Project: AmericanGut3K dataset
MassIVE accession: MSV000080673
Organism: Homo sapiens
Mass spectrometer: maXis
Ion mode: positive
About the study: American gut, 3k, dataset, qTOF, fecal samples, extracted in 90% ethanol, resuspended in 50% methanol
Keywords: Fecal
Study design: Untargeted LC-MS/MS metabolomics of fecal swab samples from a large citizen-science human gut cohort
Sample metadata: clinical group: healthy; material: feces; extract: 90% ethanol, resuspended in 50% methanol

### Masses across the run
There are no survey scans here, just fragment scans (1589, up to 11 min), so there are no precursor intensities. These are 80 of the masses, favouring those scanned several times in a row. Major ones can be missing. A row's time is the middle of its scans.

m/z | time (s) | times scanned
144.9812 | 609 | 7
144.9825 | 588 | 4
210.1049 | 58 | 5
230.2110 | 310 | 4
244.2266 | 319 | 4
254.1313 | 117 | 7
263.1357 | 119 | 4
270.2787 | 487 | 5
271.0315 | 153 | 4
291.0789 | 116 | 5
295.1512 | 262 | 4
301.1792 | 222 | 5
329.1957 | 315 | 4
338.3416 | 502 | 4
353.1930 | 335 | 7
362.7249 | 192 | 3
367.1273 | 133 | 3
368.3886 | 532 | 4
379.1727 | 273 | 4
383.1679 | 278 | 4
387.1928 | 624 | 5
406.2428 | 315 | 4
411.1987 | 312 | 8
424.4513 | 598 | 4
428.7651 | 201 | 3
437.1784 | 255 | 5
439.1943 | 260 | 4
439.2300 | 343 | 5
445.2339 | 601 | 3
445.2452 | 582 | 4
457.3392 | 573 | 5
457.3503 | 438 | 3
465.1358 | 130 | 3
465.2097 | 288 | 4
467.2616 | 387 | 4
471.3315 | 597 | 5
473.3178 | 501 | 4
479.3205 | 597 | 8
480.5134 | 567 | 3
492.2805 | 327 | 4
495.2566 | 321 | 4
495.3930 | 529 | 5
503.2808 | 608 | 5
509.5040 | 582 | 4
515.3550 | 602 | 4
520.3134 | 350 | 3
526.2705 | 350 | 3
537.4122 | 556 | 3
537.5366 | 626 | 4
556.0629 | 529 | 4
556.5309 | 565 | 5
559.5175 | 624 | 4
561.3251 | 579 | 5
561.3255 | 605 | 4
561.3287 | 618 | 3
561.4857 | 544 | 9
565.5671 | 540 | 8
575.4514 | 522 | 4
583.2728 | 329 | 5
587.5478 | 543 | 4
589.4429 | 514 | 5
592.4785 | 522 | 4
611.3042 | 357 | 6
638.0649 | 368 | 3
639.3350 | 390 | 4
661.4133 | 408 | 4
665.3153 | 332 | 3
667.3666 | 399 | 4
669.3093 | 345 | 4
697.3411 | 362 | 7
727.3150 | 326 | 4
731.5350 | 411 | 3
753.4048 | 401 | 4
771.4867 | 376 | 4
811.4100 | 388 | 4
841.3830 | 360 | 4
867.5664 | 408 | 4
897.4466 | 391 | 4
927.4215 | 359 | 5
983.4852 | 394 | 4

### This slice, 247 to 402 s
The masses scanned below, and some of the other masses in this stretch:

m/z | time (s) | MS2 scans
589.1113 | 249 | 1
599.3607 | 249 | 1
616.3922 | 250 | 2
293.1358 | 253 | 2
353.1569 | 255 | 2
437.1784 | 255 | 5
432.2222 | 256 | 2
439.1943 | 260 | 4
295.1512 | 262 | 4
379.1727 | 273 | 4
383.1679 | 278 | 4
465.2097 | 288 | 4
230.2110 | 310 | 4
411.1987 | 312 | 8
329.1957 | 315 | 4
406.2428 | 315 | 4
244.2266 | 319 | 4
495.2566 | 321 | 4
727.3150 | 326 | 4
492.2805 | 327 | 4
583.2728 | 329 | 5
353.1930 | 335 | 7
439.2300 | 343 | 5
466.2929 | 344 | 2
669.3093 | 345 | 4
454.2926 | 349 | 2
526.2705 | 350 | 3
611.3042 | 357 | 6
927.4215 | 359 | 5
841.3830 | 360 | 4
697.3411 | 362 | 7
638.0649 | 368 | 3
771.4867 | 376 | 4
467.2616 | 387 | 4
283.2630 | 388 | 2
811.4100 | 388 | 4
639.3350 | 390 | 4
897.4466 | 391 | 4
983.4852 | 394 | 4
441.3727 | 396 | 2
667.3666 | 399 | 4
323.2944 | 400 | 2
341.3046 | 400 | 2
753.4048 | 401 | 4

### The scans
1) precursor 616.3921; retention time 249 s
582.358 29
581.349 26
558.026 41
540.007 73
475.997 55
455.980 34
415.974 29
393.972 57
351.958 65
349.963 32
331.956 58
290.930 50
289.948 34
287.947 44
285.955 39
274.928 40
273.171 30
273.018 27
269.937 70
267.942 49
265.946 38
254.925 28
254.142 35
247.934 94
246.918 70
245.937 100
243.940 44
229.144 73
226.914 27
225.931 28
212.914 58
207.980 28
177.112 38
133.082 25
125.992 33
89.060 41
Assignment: Tentative composition C28H58NO13+. This scan alone may not settle the call. Much of the strong signal is not assigned to this ion.

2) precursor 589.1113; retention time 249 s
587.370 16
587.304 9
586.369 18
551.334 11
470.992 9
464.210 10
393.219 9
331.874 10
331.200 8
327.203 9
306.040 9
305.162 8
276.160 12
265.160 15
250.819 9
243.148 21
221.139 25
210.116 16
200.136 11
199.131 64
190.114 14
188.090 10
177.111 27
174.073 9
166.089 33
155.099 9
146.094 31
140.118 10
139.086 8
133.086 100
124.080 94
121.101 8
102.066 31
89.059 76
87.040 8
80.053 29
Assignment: Fragments with one fitting formula: 133.086 C6H13O3+, 121.101 C9H13+, 89.059 C4H9O2+. Commonly read as 133.086 (polyethylene glycol unit), 89.059 (polyethylene glycol unit), though other structures fit.

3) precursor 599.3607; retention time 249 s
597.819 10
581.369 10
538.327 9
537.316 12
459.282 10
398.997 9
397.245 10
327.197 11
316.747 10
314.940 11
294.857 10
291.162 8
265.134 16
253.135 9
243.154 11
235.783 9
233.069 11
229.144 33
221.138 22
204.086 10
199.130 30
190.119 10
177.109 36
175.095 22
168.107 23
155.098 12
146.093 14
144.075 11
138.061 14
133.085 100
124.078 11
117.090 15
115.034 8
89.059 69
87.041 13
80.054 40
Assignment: Tentative composition C28H55O13+. This scan alone may not settle the call. Much of the strong signal is not assigned to this ion.

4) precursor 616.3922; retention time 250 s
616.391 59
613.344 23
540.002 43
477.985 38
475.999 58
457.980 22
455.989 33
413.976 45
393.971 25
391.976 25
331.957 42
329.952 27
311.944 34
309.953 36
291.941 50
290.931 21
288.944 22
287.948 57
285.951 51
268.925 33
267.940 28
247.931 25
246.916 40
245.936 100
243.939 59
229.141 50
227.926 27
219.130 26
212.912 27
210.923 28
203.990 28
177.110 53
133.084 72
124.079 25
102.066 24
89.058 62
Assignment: Tentative composition C28H58NO13+. This scan alone may not settle the call. Much of the strong signal is not assigned to this ion.

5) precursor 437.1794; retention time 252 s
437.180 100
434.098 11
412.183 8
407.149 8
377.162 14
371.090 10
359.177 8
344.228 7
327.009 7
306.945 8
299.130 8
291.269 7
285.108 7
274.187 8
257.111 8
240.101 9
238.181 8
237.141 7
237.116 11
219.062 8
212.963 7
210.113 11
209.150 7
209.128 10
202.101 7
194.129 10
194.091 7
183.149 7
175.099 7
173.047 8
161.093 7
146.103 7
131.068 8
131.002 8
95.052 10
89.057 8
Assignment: Tentative composition C20H30NaO9+. This scan alone may not settle the call.

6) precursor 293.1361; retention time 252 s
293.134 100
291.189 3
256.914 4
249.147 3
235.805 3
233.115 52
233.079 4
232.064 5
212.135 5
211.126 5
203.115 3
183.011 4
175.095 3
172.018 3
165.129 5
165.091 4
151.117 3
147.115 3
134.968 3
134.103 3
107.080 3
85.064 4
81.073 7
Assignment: Tentative composition C14H22NaO5+. Estimated probability 0.77.
Assigned peaks:
293.134: C14H22NaO5+ (precursor)
249.147: C13H22NaO3+ (loss of CO2)
233.115: C12H18NaO3+ (loss of C2H4O2)
233.079: C11H14NaO4+ (loss of C3H8O)
165.091: C10H13O2+
134.968: C4NaO4+
85.064: C5H9O+
Possible structures for C14H22O5 [M+Na]+ (probability):
oxolan-2-ylmethyl 1-acetyloxycyclohexane-1-carboxylate, CC(=O)OC1(C(=O)OCC2CCCO2)CCCCC1 0.12
CC(=O)OCC1CC2COCC2CC1COC(C)=O 0.08
other 0.80

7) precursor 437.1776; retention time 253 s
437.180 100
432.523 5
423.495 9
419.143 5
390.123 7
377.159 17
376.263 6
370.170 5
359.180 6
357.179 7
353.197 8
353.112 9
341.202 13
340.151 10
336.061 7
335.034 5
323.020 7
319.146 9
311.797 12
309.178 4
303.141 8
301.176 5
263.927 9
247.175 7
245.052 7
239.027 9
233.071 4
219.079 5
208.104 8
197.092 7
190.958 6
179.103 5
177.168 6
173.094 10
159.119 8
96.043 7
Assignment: Tentative composition C20H30NaO9+. This scan alone may not settle the call.

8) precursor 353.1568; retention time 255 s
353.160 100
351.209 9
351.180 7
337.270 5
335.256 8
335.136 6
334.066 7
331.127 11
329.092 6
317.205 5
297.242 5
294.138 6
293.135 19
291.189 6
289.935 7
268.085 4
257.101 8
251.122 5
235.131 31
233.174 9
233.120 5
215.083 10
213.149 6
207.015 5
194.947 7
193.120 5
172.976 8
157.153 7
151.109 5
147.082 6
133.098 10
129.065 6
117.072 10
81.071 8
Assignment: Precursor loses C2H4O2 to 293.135. Fragments with one fitting formula: 129.065 C5H9N2O2+.

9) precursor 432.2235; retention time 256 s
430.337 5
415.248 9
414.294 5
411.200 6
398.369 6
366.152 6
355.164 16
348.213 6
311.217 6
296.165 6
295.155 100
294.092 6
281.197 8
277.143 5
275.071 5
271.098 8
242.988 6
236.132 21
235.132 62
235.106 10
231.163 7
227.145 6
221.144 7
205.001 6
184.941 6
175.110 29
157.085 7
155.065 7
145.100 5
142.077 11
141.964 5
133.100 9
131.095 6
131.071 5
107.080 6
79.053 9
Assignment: Tentative composition C20H34NO9+. This scan alone may not settle the call. Estimated probability 0.82.
Assigned peaks:
366.152: C18H24NO7+
296.165: C19H22NO2+
295.155: C16H23O5+
281.197: C13H29O6+
235.132: C14H19O3+
175.110: C12H15O+
157.085: C8H13O3+
145.100: C11H13+
142.077: C11H10+•
133.100: C10H13+
79.053: C6H7+

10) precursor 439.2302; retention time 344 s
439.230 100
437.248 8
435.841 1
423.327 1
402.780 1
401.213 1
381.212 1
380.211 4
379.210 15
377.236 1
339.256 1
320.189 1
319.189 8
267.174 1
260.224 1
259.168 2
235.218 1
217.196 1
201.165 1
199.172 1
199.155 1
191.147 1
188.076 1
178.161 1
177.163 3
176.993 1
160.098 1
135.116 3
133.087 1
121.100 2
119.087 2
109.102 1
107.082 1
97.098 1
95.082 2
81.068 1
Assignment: C21H36NaO8+; most likely C21H36O8 as [M+Na]+. No structure assigned. Estimated probability 0.97. Likely class: Carboxylic acids and derivatives.
Assigned peaks:
439.230: C21H36NaO8+ (precursor)
259.168: C15H24NaO2+
217.196: C16H25+
201.165: C15H21+
177.163: C13H21+
135.116: C10H15+
121.100: C9H13+

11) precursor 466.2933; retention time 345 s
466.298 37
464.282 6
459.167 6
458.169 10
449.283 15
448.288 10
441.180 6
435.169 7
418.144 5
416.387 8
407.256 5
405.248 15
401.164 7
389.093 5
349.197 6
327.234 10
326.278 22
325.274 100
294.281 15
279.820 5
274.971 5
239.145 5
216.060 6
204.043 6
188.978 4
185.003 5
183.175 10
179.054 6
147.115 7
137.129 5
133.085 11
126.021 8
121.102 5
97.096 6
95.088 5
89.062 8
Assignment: lysophosphatidylethanolamine; LPE 17:1; C22H44NO7P; [M+H]+. Double-bond position and branching are not determined.
Assigned peaks:
407.256: C20H40O6P+ (loss of C2H5NO)
325.274: C20H37O3+
183.175: C12H23O+
133.085: C6H13O3+

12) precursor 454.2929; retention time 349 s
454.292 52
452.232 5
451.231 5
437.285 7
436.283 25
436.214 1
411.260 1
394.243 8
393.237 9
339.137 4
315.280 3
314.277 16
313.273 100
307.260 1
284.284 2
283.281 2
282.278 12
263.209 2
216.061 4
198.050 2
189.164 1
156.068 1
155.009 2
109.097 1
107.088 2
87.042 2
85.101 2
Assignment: Fragments are those of a lysophosphatidylethanolamine. Mass fits LPE 16:0, C21H44NO7P, as [M+H]+. The spectrum gives chain length, not branching or attachment site.
Assigned peaks:
454.292: C21H45NO7P+ (precursor)
436.283: C21H43NO6P+ (loss of H2O)
393.237: C19H38O6P+ (loss of C2H7NO)
313.273: C19H37O3+
282.278: C18H36NO+
216.061: C5H15NO6P+

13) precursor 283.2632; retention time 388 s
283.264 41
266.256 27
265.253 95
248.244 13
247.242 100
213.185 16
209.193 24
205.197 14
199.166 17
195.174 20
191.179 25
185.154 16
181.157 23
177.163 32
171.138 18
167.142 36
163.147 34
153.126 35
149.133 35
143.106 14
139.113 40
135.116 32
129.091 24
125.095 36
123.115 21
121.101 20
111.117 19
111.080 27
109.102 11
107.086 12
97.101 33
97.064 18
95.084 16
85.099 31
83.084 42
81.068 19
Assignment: Composition C18H35O2+; not identified further. Estimated probability 1.00.
Assigned peaks:
283.264: C18H35O2+ (precursor)
265.253: C18H33O+ (loss of H2O)
247.242: C18H31+ (loss of 2 H2O)
213.185: C13H25O2+ (loss of C5H10)
195.174: C13H23O+ (loss of C5H12O)
185.154: C11H21O2+ (loss of C7H14)
171.138: C10H19O2+
167.142: C11H19O+
153.126: C10H17O+
149.133: C11H17+
143.106: C8H15O2+
135.116: C10H15+
129.091: C7H13O2+
125.095: C8H13O+
121.101: C9H13+
111.117: C8H15+
111.080: C7H11O+
109.102: C8H13+
107.086: C8H11+
97.101: C7H13+
97.064: C6H9O+
83.084: C6H11+

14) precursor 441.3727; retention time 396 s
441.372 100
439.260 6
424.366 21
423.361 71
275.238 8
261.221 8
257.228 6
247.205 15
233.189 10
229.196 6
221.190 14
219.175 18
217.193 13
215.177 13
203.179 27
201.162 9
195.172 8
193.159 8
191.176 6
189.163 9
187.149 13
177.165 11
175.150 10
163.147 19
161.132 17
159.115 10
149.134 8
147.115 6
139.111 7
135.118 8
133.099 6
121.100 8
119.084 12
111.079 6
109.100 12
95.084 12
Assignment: Composition C30H49O2+; not identified further. Estimated probability 1.00. Likely class: Prenol lipids.
Assigned peaks:
441.372: C30H49O2+ (precursor)
423.361: C30H47O+ (loss of H2O)
261.221: C18H29O+
247.205: C17H27O+
233.189: C16H25O+
229.196: C17H25+
221.190: C15H25O+
219.175: C15H23O+
203.179: C15H23+
201.162: C15H21+
193.159: C13H21O+
189.163: C14H21+
187.149: C14H19+
163.147: C12H19+
161.132: C12H17+
147.115: C11H15+
139.111: C9H15O+
121.100: C9H13+
119.084: C9H11+

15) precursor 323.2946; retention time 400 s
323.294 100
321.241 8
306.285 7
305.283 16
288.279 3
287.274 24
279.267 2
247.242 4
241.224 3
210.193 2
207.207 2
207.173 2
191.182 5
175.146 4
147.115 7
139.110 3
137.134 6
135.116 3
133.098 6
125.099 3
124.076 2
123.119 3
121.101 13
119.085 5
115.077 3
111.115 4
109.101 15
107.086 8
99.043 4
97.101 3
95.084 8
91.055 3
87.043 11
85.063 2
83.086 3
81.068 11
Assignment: Composition C21H39O2+; not identified further. Estimated probability 0.99.
Assigned peaks:
323.294: C21H39O2+ (precursor)
305.283: C21H37O+ (loss of H2O)
287.274: C21H35+ (loss of 2 H2O)
279.267: C19H35O+ (loss of C2H4O)
247.242: C18H31+ (loss of C3H8O2)
207.173: C14H23O+
135.116: C10H15+
121.101: C9H13+
119.085: C9H11+
109.101: C8H13+
107.086: C8H11+
97.101: C7H13+
91.055: C7H7+
87.043: C4H7O2+
83.086: C6H11+

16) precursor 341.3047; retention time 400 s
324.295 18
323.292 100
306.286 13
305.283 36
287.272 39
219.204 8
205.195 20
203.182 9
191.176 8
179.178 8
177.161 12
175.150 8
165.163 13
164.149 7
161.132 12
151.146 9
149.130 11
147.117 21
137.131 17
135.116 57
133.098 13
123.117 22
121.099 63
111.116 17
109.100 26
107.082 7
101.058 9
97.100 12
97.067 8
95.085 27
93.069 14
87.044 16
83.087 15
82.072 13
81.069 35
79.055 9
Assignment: C21H41O3+; most likely C21H40O3 as [M+H]+. No structure assigned. Estimated probability 0.97.
Assigned peaks:
323.292: C21H39O2+ (loss of H2O)
305.283: C21H37O+ (loss of 2 H2O)
287.272: C21H35+ (loss of 3 H2O)
165.163: C12H21+
161.132: C12H17+
147.117: C11H15+
135.116: C10H15+
123.117: C9H15+
109.100: C8H13+
95.085: C7H11+
93.069: C7H9+
87.044: C4H7O2+
81.069: C6H9+
Possible structures for C21H40O3 [M+H]+ (probability):
henicosa-12,15-diene-1,2,4-triol, CCCCCC=CCC=CCCCCCCCC(O)CC(O)CO 0.27
henicosa-12,15-diene-1,2,3-triol, CCCCCC=CCC=CCCCCCCCCC(O)C(O)CO 0.05
other 0.68

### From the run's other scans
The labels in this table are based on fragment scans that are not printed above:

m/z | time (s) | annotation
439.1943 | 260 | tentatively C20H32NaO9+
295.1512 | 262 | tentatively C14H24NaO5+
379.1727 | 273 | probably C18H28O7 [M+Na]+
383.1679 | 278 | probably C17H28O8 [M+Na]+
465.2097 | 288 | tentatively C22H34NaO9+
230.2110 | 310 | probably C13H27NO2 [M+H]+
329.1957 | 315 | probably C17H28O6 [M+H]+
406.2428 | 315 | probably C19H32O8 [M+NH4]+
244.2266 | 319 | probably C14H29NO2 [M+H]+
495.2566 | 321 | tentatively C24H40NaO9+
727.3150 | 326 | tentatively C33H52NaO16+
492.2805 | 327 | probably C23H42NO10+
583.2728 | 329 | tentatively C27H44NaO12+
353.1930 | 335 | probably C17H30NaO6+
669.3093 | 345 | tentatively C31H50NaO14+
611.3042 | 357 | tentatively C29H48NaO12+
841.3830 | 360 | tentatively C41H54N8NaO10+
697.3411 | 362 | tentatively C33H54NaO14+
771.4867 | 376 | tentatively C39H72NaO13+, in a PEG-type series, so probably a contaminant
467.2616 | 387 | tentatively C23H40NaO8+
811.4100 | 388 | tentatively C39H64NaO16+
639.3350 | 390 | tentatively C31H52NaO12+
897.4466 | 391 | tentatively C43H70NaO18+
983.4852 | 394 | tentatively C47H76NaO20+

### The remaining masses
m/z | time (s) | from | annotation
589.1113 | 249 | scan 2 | unknown
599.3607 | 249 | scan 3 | tentatively C28H55O13+ (the spectrum may be mixed)
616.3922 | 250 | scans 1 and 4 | tentatively C28H58NO13+ (the spectrum may be mixed)
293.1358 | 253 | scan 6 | tentatively C14H22NaO5+
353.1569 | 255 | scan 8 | unknown
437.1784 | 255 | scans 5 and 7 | tentatively C20H30NaO9+
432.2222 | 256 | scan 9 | tentatively C20H34NO9+
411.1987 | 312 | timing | probably [M+Na]+ of the molecule that gives 406.2428 (C19H32O8)
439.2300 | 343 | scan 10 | probably C21H36O8 [M+Na]+
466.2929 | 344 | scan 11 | LPE 17:1, C22H44NO7P [M+H]+
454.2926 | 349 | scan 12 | LPE 16:0, C21H44NO7P [M+H]+
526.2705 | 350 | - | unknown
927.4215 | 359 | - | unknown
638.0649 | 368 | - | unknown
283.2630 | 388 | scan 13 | C18H35O2+
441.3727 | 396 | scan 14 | C30H49O2+
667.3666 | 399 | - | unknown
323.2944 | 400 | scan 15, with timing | probably [M+H-H2O]+ of the molecule that gives 341.3046 (C21H40O3)
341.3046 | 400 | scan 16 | probably C21H40O3 [M+H]+
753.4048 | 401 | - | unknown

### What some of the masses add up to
- At 315 s, 2 masses probably come from one molecule, C19H32O8: 406.2428 [M+NH4]+ and 411.1987 [M+Na]+.
- At 400 s, 2 masses probably come from one molecule, C21H40O3: 341.3046 [M+H]+ and 323.2944 [M+H-H2O]+.